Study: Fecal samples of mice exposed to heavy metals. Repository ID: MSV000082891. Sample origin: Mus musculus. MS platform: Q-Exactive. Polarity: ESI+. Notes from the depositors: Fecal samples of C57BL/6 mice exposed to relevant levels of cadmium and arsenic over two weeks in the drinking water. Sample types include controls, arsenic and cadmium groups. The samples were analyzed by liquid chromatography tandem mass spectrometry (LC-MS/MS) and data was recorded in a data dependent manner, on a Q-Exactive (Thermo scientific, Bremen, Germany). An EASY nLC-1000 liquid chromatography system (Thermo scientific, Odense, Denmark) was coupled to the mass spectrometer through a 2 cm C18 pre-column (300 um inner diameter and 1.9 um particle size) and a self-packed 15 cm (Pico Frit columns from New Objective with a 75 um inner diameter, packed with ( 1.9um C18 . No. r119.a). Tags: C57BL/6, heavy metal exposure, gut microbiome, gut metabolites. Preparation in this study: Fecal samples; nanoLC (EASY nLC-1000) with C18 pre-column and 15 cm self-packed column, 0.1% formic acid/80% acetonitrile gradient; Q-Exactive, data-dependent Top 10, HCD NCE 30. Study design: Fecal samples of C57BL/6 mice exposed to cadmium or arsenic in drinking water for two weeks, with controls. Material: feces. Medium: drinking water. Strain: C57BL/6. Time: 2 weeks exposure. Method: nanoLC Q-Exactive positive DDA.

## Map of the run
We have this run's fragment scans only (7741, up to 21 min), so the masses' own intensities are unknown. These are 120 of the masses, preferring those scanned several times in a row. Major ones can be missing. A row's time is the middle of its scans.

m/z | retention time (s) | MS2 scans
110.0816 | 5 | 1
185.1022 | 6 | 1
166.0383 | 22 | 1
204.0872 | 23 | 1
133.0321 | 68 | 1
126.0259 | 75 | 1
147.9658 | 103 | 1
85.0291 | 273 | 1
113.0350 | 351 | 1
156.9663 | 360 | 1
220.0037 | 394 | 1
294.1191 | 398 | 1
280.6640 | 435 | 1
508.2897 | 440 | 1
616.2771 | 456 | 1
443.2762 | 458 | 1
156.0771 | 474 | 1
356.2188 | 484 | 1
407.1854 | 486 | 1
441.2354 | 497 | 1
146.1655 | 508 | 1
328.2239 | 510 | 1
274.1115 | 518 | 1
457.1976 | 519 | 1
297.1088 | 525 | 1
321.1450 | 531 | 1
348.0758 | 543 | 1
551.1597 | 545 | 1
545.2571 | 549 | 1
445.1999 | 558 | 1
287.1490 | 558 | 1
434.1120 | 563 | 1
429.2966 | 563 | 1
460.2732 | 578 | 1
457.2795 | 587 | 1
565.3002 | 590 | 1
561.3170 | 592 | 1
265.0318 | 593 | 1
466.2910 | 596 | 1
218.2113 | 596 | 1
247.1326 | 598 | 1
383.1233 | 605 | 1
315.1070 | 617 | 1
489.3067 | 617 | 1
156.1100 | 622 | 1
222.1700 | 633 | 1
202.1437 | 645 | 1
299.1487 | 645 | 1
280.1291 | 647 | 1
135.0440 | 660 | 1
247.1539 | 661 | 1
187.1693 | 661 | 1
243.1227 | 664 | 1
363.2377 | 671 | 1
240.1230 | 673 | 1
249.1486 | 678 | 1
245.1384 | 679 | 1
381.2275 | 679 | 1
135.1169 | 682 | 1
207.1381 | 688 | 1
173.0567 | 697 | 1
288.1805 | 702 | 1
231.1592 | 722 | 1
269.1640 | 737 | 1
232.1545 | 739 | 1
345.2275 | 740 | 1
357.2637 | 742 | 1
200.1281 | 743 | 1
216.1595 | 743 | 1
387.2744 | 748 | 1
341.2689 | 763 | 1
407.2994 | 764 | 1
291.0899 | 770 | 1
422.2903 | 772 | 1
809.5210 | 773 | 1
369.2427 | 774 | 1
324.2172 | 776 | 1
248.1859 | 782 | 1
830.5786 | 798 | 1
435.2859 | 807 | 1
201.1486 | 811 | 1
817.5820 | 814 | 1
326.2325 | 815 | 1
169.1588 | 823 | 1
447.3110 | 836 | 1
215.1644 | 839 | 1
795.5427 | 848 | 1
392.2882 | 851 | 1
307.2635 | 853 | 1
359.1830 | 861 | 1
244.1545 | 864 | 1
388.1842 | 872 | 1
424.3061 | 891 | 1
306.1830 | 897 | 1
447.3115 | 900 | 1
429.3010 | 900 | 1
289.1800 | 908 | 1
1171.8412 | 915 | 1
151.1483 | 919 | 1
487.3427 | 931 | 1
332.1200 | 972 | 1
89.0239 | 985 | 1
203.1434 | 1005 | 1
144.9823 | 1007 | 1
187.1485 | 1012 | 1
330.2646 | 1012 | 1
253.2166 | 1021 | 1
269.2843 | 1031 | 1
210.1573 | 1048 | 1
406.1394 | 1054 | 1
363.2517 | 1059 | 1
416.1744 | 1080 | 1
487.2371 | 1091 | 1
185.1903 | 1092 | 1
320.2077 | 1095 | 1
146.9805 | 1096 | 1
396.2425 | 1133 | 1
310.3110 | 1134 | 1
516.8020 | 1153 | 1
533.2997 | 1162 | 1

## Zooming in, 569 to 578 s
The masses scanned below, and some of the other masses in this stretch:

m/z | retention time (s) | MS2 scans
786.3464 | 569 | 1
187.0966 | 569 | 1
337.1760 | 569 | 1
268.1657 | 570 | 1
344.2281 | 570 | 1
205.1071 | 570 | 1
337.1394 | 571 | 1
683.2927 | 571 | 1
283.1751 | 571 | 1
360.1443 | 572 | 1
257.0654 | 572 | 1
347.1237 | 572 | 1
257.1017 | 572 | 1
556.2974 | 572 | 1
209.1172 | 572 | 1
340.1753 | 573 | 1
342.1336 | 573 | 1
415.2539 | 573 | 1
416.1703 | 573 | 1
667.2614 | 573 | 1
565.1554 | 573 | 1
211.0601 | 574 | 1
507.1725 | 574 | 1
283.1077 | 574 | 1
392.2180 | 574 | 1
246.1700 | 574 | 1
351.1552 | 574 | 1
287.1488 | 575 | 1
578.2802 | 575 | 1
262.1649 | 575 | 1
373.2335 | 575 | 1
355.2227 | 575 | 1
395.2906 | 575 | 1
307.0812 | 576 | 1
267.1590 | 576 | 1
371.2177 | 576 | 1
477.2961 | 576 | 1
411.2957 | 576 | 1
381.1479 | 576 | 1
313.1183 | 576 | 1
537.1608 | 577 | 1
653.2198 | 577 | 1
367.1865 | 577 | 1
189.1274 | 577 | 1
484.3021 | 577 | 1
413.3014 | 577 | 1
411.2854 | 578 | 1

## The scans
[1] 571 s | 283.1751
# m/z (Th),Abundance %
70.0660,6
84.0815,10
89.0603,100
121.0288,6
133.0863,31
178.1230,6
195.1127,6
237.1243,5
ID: [M+H]+ of C12H26O7, probably Hexaethylene glycol, OCCOCCOCCOCCOCCOCCO. (p = 0.72).
Structure candidates for C12H26O7 [M+H]+, most likely first: Hexaethylene glycol, OCCOCCOCCOCCOCCOCCO (0.72) | other (0.28)
Assigned peaks: 89.0603 C4H9O2+ from *CCOCCO | 121.0288 C7H5O2+ | 133.0863 C6H13O3+ from *CCOCCOCCO

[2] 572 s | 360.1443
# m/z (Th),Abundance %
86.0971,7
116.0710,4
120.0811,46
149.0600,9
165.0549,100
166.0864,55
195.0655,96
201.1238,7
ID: Ion C19H22NO6+, likely [M+H]+ of C19H21NO6; structure open. (p = 0.85).
Assigned peaks: 86.0971 C5H12N+ | 116.0710 C5H10NO2+ | 120.0811 C8H10N+ | 149.0600 C9H9O2+ | 165.0549 C9H9O3+ | 166.0864 C9H12NO2+ | 195.0655 C10H11O4+

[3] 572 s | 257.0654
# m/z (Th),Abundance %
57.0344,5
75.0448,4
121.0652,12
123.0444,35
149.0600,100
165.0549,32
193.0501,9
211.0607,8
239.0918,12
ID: Ion C11H13O7+, likely [M+H]+ of C11H12O7; structure open. (p = 0.73).
Assigned peaks: 57.0344 C3H5O+ | 75.0448 C3H7O2+ | 121.0652 C8H9O+ | 123.0444 C7H7O2+ | 149.0600 C9H9O2+ | 165.0549 C9H9O3+ | 193.0501 C10H9O4+ | 211.0607 C10H11O5+

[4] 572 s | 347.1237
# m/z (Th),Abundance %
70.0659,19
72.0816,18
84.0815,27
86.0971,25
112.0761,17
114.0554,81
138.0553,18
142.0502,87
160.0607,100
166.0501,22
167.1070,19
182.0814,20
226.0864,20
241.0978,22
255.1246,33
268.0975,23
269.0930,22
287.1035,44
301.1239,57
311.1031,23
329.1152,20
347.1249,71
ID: Ion formula probably C17H19N2O6+. (p = 0.60).
Assigned peaks: 70.0659 C4H8N+ | 72.0816 C4H10N+ | 84.0815 C5H10N+ | 86.0971 C5H12N+ | 112.0761 C6H10NO+ | 114.0554 C5H8NO2+ | 138.0553 C7H8NO2+ | 142.0502 C6H8NO3+ | 160.0607 C6H10NO4+ | 166.0501 C8H8NO3+ | 167.1070 C10H15O2+ | 182.0814 C9H12NO3+ | 226.0864 C14H12NO2+ | 241.0978 C14H13N2O2+ | 268.0975 C16H14NO3+ | 269.0930 C15H13N2O3+ | 287.1035 C15H15N2O4+ | 311.1031 C17H15N2O4+ | 329.1152 C17H17N2O5+ | 347.1249 C17H19N2O6+ precursor

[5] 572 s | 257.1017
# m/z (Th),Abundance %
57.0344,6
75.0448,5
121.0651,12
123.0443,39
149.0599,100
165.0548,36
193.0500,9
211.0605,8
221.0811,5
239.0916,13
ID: Ion C12H17O6+, likely [M+H]+ of C12H16O6; structure open. (p = 0.85).
Assigned peaks: 57.0344 C3H5O+ | 75.0448 C3H7O2+ | 121.0651 C8H9O+ | 123.0443 C7H7O2+ | 149.0599 C9H9O2+ | 165.0548 C9H9O3+ | 193.0500 C10H9O4+ | 211.0605 C10H11O5+ | 221.0811 C12H13O4+ | 239.0916 C12H15O5+

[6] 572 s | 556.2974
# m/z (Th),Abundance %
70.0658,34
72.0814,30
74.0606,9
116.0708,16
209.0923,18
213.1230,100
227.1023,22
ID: The ion is C25H42N5O9+. (p = 0.99).
Assigned peaks: 70.0658 C4H8N+ | 72.0814 C4H10N+ | 74.0606 C3H8NO+ | 116.0708 C5H10NO2+ | 209.0923 C10H13N2O3+

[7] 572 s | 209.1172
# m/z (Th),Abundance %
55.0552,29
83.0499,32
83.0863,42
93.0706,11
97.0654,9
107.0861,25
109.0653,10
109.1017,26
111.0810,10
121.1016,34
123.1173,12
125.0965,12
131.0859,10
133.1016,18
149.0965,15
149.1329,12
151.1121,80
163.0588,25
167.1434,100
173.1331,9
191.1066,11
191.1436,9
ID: The ion is C12H17O3+. (p = 0.96).
Assigned peaks: 55.0552 C4H7+ | 83.0499 C5H7O+ | 83.0863 C6H11+ | 93.0706 C7H9+ | 97.0654 C6H9O+ | 107.0861 C8H11+ | 109.0653 C7H9O+ | 109.1017 C8H13+ | 111.0810 C7H11O+ | 121.1016 C9H13+ | 123.1173 C9H15+ | 125.0965 C8H13O+ | 131.0859 C10H11+ | 133.1016 C10H13+ | 149.0965 C10H13O+ | 151.1121 C10H15O+ | 191.1066 C12H15O2+

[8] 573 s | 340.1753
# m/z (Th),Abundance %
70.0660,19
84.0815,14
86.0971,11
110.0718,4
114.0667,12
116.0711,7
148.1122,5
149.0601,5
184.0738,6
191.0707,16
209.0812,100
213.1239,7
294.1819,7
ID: Ion C17H26NO6+, likely [M+H]+ of C17H25NO6; structure open. (p = 0.86).
Assigned peaks: 70.0660 C4H8N+ | 84.0815 C5H10N+ | 86.0971 C5H12N+ | 116.0711 C5H10NO2+ | 148.1122 C10H14N+ | 149.0601 C9H9O2+ | 191.0707 C11H11O3+ | 209.0812 C11H13O4+

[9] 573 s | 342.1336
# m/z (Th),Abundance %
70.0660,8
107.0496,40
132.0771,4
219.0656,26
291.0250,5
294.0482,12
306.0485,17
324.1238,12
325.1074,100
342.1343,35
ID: Ion C19H20NO5+, likely [M+H]+ of C19H19NO5; structure open. (p = 0.82).
Structure candidates for C19H19NO5 [M+H]+, most likely first: O=C1CC(c2ccc(O)cc2)Oc2cc(O)c(C3CCCN3)c(O)c21 (0.37) | O=C1c2c(cc(O)c(C3CCCN3)c2O)OCC1c1ccc(O)cc1 (in silico) (0.06) | other (0.57)
Assigned peaks: 70.0660 C4H8N+ | 107.0496 C7H7O+ | 219.0656 C12H11O4+ | 324.1238 C19H18NO4+ | 325.1074 C19H17O5+ | 342.1343 C19H20NO5+ precursor

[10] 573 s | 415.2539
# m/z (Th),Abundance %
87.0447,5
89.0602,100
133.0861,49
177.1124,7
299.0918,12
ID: Nonaethylene glycol, OCCOCCOCCOCCOCCOCCOCCOCCOCCO; C18H38O10, [M+H]+. No standard was run. (p = 0.91). Likely class: Organooxygen compounds.
Structure candidates for C18H38O10 [M+H]+, most likely first: Nonaethylene glycol, OCCOCCOCCOCCOCCOCCOCCOCCOCCO (0.91) | other (0.09)
Assigned peaks: 87.0447 C4H7O2+ | 89.0602 C4H9O2+ from *CCOCCO | 133.0861 C6H13O3+ from *CCOCCOCCO | 177.1124 C8H17O4+ from *CCOCCOCCOCCO

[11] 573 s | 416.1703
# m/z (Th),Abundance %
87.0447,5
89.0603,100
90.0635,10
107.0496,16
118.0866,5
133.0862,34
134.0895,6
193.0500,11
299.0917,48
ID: Tentative formulas, best first: C22H26NO7+, score 0.68. Assuming C22H26NO7+: fragments: 299.0917 C17H15O5+, 193.0500 C10H9O4+, 133.0862 C6H13O3+, 118.0866 C5H12NO2+, 107.0496 C7H7O+, 89.0603 C4H9O2+, 87.0447 C4H7O2+. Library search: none.

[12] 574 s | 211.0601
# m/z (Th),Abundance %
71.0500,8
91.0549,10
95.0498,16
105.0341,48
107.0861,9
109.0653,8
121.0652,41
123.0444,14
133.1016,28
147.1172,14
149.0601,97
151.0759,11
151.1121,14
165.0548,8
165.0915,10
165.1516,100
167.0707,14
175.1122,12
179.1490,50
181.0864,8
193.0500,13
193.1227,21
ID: Ion C10H11O5+, likely [M+H]+ of C10H10O5; structure open. (p = 0.82).
Assigned peaks: 71.0500 C4H7O+ | 91.0549 C7H7+ | 95.0498 C6H7O+ | 105.0341 C7H5O+ | 109.0653 C7H9O+ | 121.0652 C8H9O+ | 123.0444 C7H7O2+ | 149.0601 C9H9O2+ | 165.0548 C9H9O3+ | 167.0707 C9H11O3+ | 193.0500 C10H9O4+

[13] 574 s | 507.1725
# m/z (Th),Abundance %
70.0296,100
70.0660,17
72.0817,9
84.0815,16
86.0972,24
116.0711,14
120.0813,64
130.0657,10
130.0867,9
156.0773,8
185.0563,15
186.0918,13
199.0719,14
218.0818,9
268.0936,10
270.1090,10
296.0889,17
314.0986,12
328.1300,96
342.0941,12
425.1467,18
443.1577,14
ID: Ion formula probably C22H27N4O10+. (p = 0.59).
Assigned peaks: 70.0296 C3H4NO+ | 70.0660 C4H8N+ | 72.0817 C4H10N+ | 84.0815 C5H10N+ | 86.0972 C5H12N+ | 116.0711 C5H10NO2+ | 120.0813 C8H10N+ | 130.0657 C9H8N+ | 130.0867 C6H12NO2+ | 156.0773 C6H10N3O2+ | 185.0563 C7H9N2O4+ | 186.0918 C12H12NO+ | 199.0719 C8H11N2O4+ | 218.0818 C12H12NO3+ | 268.0936 C11H14N3O5+ | 270.1090 C11H16N3O5+ | 296.0889 C12H14N3O6+ | 314.0986 C12H16N3O7+ | 328.1300 C17H18N3O4+ | 342.0941 C13H16N3O8+ | 443.1577 C21H23N4O7+

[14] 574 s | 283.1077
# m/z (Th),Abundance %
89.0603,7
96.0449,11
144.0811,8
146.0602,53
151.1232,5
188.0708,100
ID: The ion is C16H15N2O3+. (p = 0.94).
Structure candidates for C16H15N2O3 [M]+, most likely first: O=C(O)C(Cc1c[nH]c2ccccc12)[n+]1cccc(O)c1 (in silico) (0.23) | other (0.77)
Assigned peaks: 96.0449 C5H6NO+ | 144.0811 C10H10N+ | 146.0602 C9H8NO+ | 188.0708 C11H10NO2+

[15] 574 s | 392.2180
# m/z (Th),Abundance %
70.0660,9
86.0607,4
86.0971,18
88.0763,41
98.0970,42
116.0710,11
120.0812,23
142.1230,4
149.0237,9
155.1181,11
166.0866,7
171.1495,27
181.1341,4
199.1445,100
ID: Ion formula probably C20H30N3O5+. (p = 0.62).
Assigned peaks: 70.0660 C4H8N+ | 86.0607 C4H8NO+ | 86.0971 C5H12N+ | 88.0763 C4H10NO+ | 98.0970 C6H12N+ | 116.0710 C5H10NO2+ | 120.0812 C8H10N+ | 142.1230 C8H16NO+ | 149.0237 C8H5O3+ | 155.1181 C8H15N2O+ | 166.0866 C9H12NO2+ | 171.1495 C9H19N2O+ | 181.1341 C10H17N2O+ | 199.1445 C10H19N2O2+

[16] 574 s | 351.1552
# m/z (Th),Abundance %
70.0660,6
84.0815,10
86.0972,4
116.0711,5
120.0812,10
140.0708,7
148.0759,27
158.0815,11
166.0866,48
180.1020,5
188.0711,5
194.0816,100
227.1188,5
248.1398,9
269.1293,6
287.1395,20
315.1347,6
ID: Ion C17H23N2O6+, likely [M+H]+ of C17H22N2O6; structure open. (p = 0.76).
Assigned peaks: 70.0660 C4H8N+ | 84.0815 C5H10N+ | 86.0972 C5H12N+ | 116.0711 C5H10NO2+ | 120.0812 C8H10N+ | 140.0708 C7H10NO2+ | 148.0759 C9H10NO+ | 158.0815 C7H12NO3+ | 166.0866 C9H12NO2+ | 180.1020 C10H14NO2+ | 188.0711 C11H10NO2+ | 194.0816 C10H12NO3+ | 227.1188 C14H15N2O+ | 269.1293 C16H17N2O2+ | 287.1395 C16H19N2O3+ | 315.1347 C17H19N2O4+

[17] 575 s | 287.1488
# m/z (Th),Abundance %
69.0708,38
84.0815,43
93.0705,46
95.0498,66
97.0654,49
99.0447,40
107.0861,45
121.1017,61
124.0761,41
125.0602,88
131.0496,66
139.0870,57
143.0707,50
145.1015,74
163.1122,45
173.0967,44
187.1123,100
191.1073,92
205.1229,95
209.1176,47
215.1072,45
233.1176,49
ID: Precursor loses 3 H2O to 233.1176, C6H12O6 to 107.0861. Small ions: 121.1017 C9H13+, 107.0861 C8H11+, 99.0447 C5H7O2+, 97.0654 C6H9O+, 95.0498 C6H7O+, 93.0705 C7H9+, 84.0815 C5H10N+, 69.0708 C5H9+. Formula: undetermined. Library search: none.

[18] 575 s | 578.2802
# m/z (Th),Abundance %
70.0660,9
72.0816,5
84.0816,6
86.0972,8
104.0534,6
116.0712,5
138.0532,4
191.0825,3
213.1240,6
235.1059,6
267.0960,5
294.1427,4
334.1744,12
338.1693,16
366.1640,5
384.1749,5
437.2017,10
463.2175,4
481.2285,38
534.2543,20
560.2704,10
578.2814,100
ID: Ion C25H41N5NaO9+, likely [M+Na]+ of C25H41N5O9; structure open. (p = 0.93).
Assigned peaks: 70.0660 C4H8N+ | 72.0816 C4H10N+ | 84.0816 C5H10N+ | 86.0972 C5H12N+ | 116.0712 C5H10NO2+ | 138.0532 C5H9NNaO2+ | 191.0825 C10H11N2O2+ | 213.1240 C10H17N2O3+ | 437.2017 C18H30N4NaO7+ | 463.2175 C20H32N4NaO7+ | 534.2543 C23H37N5NaO8+ | 560.2704 C25H39N5NaO8+ | 578.2814 C25H41N5NaO9+ precursor

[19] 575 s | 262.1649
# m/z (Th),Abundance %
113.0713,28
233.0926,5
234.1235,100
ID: Ion formula probably C12H24NO5+. This scan alone may not settle the call. Some main peaks are unassigned, so the spectrum may be mixed.

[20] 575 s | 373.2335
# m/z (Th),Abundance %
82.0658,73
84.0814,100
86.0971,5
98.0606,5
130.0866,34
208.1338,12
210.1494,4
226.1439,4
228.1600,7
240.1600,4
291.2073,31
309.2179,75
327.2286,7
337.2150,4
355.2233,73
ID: Ion C18H33N2O6+, likely [M+H]+ of C18H32N2O6; structure open. (p = 0.94). Likely class: Carboxylic acids and derivatives.
Assigned peaks: 82.0658 C5H8N+ | 84.0814 C5H10N+ | 86.0971 C5H12N+ | 98.0606 C5H8NO+ | 130.0866 C6H12NO2+ | 208.1338 C12H18NO2+ | 210.1494 C12H20NO2+ | 226.1439 C12H20NO3+ | 228.1600 C12H22NO3+ | 240.1600 C13H22NO3+ | 291.2073 C17H27N2O2+ | 309.2179 C17H29N2O3+ | 327.2286 C17H31N2O4+ | 337.2150 C18H29N2O4+ | 355.2233 C18H31N2O5+

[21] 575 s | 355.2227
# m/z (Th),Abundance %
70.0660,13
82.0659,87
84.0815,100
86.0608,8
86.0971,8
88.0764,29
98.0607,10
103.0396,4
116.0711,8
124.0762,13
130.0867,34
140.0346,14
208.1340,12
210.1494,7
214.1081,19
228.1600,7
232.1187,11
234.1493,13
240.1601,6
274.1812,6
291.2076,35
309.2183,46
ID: Elutes with scan 20, and together they fit one molecule, C18H32N2O6, as [M+H]+ there and [M+H-H2O]+ here. The ion is then C18H31N2O5+.
Assigned peaks: 70.0660 C4H8N+ | 82.0659 C5H8N+ | 84.0815 C5H10N+ | 86.0608 C4H8NO+ | 86.0971 C5H12N+ | 88.0764 C4H10NO+ | 98.0607 C5H8NO+ | 103.0396 C4H7O3+ | 116.0711 C5H10NO2+ | 124.0762 C7H10NO+ | 130.0867 C6H12NO2+ | 140.0346 C6H6NO3+ | 208.1340 C12H18NO2+ | 210.1494 C12H20NO2+ | 214.1081 C10H16NO4+ | 228.1600 C12H22NO3+ | 232.1187 C10H18NO5+ | 234.1493 C14H20NO2+ | 240.1601 C13H22NO3+ | 274.1812 C17H24NO2+ | 291.2076 C17H27N2O2+ | 309.2183 C17H29N2O3+

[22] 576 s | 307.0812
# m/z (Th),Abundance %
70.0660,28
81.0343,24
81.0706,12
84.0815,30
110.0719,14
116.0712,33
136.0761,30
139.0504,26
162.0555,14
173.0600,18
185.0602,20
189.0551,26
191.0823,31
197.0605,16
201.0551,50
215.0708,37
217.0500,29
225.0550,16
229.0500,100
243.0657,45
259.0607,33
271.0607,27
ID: Precursor loses 2 H2O to 271.0607, CH2O2 + H2O to 243.0657. Small ions: 139.0504 C6H7N2O2+, 116.0712 C5H10NO2+, 84.0815 C5H10N+, 81.0706 C6H9+, 81.0343 C5H5O+, 70.0660 C4H8N+. Formula: undetermined. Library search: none.

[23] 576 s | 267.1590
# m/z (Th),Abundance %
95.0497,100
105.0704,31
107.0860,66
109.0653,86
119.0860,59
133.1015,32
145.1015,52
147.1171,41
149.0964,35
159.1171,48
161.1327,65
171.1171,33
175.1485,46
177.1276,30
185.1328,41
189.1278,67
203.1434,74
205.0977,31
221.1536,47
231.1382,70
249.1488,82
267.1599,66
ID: Precursor loses H2O to 249.1488, 2 H2O to 231.1382, CH2O2 to 221.1536, CH2O2 + H2O to 203.1434. Small ions: 161.1327 C12H17+, 159.1171 C12H15+, 147.1171 C11H15+, 145.1015 C11H13+, 133.1015 C10H13+, 119.0860 C9H11+, 107.0860 C8H11+, 105.0704 C8H9+, 95.0497 C6H7O+. Formula: undetermined. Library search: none.

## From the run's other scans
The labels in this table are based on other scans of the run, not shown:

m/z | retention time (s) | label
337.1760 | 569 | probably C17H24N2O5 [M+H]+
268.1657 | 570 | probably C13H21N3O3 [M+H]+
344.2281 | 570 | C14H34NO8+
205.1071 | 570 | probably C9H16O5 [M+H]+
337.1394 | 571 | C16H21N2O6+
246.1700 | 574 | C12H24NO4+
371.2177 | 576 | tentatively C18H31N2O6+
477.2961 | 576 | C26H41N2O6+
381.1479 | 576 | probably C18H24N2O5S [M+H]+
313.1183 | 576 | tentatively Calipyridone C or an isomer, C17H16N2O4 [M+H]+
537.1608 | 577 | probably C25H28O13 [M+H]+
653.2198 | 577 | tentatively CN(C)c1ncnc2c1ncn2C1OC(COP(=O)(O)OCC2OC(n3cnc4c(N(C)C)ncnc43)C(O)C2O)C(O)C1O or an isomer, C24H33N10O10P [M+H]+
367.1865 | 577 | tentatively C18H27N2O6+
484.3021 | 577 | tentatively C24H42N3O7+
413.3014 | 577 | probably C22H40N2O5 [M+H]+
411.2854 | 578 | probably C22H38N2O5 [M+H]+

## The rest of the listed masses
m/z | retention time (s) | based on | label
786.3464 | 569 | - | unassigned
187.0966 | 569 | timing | probably [M+H-H2O]+ of the molecule that gives 205.1071 (C9H16O5)
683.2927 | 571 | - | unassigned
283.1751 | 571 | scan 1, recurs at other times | likely Hexaethylene glycol, C12H26O7 [M+H]+, usually a lab contaminant (perhaps background, or a peak's tail)
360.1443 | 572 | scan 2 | probably C19H21NO6 [M+H]+
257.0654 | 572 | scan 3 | probably C11H12O7 [M+H]+
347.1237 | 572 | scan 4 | tentatively C17H19N2O6+
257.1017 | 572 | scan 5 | probably C12H16O6 [M+H]+
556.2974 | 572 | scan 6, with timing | probably [M+H]+ of the molecule that gives 578.2802 (C25H41N5O9)
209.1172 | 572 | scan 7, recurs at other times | C12H17O3+ (perhaps background, or a peak's tail)
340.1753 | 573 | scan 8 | probably C17H25NO6 [M+H]+
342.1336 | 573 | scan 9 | probably C19H19NO5 [M+H]+
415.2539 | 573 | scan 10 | Nonaethylene glycol, C18H38O10 [M+H]+, usually a lab contaminant
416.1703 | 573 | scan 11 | unassigned
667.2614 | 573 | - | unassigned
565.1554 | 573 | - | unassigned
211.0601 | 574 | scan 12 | probably C10H10O5 [M+H]+
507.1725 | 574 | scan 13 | tentatively C22H27N4O10+
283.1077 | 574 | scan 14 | C16H15N2O3+
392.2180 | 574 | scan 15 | tentatively C20H30N3O5+
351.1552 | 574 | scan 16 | probably C17H22N2O6 [M+H]+
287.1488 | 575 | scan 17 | unassigned
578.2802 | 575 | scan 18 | probably C25H41N5O9 [M+Na]+
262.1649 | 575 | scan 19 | tentatively C12H24NO5+ (the spectrum may be mixed)
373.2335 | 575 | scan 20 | probably C18H32N2O6 [M+H]+
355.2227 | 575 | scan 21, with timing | probably [M+H-H2O]+ of the molecule that gives 373.2335 (C18H32N2O6)
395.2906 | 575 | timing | probably [M+H-H2O]+ of the molecule that gives 413.3014 (C22H40N2O5)
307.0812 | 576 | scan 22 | unassigned
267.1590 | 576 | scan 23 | unassigned
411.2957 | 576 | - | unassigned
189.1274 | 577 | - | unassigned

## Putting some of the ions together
- At 570 s, 2 masses probably come from one molecule, C9H16O5: 205.1071 [M+H]+ and 187.0966 [M+H-H2O]+.
- At 575 s, 2 masses probably come from one molecule, C25H41N5O9: 578.2802 [M+Na]+ and 556.2974 [M+H]+.
- At 575 s, 2 masses probably come from one molecule, C18H32N2O6: 373.2335 [M+H]+ and 355.2227 [M+H-H2O]+.
- At 577 s, 2 masses probably come from one molecule, C22H40N2O5: 413.3014 [M+H]+ and 395.2906 [M+H-H2O]+.